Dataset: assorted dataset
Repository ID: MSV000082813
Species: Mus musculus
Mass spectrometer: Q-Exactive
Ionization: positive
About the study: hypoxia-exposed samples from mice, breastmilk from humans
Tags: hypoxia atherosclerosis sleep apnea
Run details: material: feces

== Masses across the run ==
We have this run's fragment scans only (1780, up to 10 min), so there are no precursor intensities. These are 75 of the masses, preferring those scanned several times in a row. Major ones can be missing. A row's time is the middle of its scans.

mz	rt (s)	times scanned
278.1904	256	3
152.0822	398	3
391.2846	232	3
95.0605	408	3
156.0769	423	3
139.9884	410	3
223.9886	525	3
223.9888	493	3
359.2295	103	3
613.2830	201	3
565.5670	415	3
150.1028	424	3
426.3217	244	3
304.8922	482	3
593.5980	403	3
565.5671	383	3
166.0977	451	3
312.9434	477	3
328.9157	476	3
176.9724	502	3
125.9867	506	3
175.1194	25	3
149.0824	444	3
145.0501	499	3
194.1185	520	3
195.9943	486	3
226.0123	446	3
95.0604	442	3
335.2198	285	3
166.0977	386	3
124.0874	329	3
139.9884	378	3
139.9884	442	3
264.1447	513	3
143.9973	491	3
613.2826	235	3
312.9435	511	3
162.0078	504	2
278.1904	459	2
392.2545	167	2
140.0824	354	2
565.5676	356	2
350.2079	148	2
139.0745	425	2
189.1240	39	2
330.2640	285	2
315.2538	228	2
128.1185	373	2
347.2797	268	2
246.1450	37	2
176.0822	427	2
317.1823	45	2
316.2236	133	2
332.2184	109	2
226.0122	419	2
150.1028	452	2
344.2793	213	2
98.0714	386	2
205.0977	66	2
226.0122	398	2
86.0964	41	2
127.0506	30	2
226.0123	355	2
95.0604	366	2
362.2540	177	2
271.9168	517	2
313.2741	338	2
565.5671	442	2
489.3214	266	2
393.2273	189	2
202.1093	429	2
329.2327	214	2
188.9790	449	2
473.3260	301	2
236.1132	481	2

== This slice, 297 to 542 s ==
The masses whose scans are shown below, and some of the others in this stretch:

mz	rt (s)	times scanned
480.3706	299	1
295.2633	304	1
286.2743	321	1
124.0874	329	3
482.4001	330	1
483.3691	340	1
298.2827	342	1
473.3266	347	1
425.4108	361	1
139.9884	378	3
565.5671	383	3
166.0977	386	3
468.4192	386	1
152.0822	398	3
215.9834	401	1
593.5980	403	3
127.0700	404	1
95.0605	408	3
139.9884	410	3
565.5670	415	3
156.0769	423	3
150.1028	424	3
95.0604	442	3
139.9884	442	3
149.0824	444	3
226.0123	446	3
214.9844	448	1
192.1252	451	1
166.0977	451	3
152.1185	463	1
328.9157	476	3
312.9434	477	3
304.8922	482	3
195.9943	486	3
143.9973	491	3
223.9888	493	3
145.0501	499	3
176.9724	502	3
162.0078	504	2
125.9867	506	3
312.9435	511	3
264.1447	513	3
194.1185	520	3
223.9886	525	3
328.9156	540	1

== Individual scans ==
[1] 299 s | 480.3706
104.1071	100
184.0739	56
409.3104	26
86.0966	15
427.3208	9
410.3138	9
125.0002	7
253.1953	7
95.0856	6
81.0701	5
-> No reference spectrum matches. Formula: undetermined. Small ions: 104.1071 C5H14NO+, 95.0856 C7H11+, 86.0966 C5H12N+, 81.0701 C6H9+.

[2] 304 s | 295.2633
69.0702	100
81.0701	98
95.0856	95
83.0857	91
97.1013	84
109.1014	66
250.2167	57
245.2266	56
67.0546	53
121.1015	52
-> Tentatively the lipid FA 18:1;O methyl ester (C19H36O3, [M+H-H2O]+). (p = 0.66).
Peaks: 67.0546 C5H7+ | 69.0702 C5H9+ | 81.0701 C6H9+ | 83.0857 C6H11+ | 95.0856 C7H11+ | 97.1013 C7H13+ | 109.1014 C8H13+ | 121.1015 C9H13+ | 245.2266 C18H29+

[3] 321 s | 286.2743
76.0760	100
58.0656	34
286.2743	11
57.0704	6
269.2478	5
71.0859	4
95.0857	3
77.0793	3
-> Tentatively N-(2-hydroxypropyl)tetradecanamide, CCCCCCCCCCCCCC(=O)NCC(C)O or a related isomer (C17H35NO2, [M+H]+). (p = 0.59). Class: Fatty Acyls.
Peaks: 57.0704 C4H9+ | 58.0656 C3H8N+ | 71.0859 C5H11+ | 76.0760 C3H10NO+ | 269.2478 C17H33O2+ (NH3 lost) | 286.2743 C17H36NO2+ (precursor)

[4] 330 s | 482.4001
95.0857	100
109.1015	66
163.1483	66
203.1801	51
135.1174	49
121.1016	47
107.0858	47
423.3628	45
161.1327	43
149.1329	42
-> Ion formula probably C32H52NO2+. Another ion of the same compound would help confirm this. (p = 0.79).
Peaks: 95.0857 C7H11+ | 107.0858 C8H11+ | 109.1015 C8H13+ | 121.1016 C9H13+ | 135.1174 C10H15+ | 149.1329 C11H17+ | 161.1327 C12H17+ | 163.1483 C12H19+ | 203.1801 C15H23+ | 423.3628 C30H47O+ (C2H5NO lost)

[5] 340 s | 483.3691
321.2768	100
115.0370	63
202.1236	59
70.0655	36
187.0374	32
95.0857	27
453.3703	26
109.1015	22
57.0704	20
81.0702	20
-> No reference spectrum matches. Formula: undetermined. Small ions: 109.1015 C8H13+, 95.0857 C7H11+, 81.0702 C6H9+, 70.0655 C4H8N+, 57.0704 C4H9+.

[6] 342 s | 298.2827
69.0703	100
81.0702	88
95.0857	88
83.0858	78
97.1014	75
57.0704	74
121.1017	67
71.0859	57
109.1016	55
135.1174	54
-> Composition C19H37O2+; not identified further. The selected precursor is its M+1 isotope peak. (p = 0.98)

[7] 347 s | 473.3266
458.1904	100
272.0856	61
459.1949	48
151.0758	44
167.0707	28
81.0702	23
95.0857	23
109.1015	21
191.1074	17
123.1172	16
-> Composition C29H45O5+; not identified further.

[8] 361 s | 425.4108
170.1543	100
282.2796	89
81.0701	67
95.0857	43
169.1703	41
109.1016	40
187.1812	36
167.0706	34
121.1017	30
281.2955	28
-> C26H53N2O2+; most likely C26H52N2O2 as [M+H]+. No structure assigned. A better scan would help confirm this. (p = 0.81).
Ranked candidates for C26H52N2O2 [M+H]+: CCCCCCCCCCCCCCCC(=O)NCCNC(=O)CCCCCCC (in silico) (0.16) | none of these (0.84)
Peaks: 81.0701 C6H9+ | 95.0857 C7H11+ | 109.1016 C8H13+ | 121.1017 C9H13+ | 169.1703 C10H21N2+ | 170.1543 C10H20NO+ | 187.1812 C10H23N2O+ | 281.2955 C18H37N2+ | 282.2796 C18H36NO+

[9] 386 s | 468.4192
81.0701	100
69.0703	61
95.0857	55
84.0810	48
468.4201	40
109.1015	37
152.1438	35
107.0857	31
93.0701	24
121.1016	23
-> C32H54NO+; most likely C32H53NO as [M+H]+. No structure assigned. (p = 0.84). Class: Prenol lipids.
Peaks: 69.0703 C5H9+ | 81.0701 C6H9+ | 84.0810 C5H10N+ | 93.0701 C7H9+ | 95.0857 C7H11+ | 107.0857 C8H11+ | 109.1015 C8H13+ | 121.1016 C9H13+ | 152.1438 C10H18N+ | 468.4201 C32H54NO+ (precursor)

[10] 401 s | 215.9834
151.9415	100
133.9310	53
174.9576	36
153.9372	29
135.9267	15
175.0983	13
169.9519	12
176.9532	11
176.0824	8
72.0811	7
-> Likely inorganic or metal-containing ion. (p = 0.80)

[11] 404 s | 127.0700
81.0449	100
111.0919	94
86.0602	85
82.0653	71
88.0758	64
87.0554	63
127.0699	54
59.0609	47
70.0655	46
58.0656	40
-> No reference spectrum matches. Formula: undetermined.

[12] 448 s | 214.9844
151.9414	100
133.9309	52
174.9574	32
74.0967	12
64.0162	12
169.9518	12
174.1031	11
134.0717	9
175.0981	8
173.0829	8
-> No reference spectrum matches. Formula: undetermined.

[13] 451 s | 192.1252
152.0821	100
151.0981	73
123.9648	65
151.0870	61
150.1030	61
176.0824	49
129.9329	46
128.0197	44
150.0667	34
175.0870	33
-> Ion formula probably C9H14N5+. Another ion of the same compound would help confirm this.

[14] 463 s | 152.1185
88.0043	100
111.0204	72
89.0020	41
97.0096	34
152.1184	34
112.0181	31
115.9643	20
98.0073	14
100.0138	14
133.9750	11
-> Ion formula probably C8H14N3+. Another ion of the same compound would help confirm this. Some main peaks are unassigned, so the spectrum may be mixed.

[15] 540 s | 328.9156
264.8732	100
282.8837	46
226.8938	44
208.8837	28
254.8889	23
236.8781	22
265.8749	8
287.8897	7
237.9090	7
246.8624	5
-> Likely inorganic or metal-containing ion. (p = 0.80)

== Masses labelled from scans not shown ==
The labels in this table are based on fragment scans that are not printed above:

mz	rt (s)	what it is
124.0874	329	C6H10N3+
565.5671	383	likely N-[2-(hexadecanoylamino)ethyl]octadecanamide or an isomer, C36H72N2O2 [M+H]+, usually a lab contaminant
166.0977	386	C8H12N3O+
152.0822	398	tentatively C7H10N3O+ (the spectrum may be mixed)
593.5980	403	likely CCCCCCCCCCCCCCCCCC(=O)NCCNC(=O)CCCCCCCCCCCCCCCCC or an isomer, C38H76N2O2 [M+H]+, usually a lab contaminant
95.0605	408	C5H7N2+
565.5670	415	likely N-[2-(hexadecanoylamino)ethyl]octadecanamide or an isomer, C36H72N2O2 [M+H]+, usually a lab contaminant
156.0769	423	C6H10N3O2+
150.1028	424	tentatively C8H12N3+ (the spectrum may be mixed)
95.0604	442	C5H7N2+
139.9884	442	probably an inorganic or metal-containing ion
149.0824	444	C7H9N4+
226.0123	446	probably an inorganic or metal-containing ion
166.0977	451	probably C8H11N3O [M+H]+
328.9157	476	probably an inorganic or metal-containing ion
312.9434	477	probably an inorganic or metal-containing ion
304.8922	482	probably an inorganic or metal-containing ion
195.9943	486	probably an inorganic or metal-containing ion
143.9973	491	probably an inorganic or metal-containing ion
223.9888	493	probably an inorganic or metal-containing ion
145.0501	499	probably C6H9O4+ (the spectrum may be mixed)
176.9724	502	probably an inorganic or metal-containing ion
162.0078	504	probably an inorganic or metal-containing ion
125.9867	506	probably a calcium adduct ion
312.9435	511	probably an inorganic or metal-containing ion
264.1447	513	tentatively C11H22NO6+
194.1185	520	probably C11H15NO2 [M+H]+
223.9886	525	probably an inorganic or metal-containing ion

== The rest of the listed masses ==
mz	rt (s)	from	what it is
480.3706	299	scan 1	no label
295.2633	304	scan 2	tentatively FA 18:1;O methyl ester, C19H36O3 [M+H-H2O]+
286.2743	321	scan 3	tentatively N-(2-hydroxypropyl)tetradecanamide or an isomer, C17H35NO2 [M+H]+, usually a lab contaminant
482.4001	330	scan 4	tentatively C32H52NO2+
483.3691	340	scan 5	no label
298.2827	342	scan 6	perhaps an isotope peak of C19H37O2+
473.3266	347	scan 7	probably C29H45O5+
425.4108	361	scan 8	probably C26H52N2O2 [M+H]+
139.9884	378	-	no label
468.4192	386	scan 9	probably C32H53NO [M+H]+
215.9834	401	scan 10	probably an inorganic or metal-containing ion
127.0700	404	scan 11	no label
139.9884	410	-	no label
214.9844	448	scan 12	no label
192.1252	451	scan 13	tentatively C9H14N5+
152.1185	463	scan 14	tentatively C8H14N3+ (the spectrum may be mixed)
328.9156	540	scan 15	probably an inorganic or metal-containing ion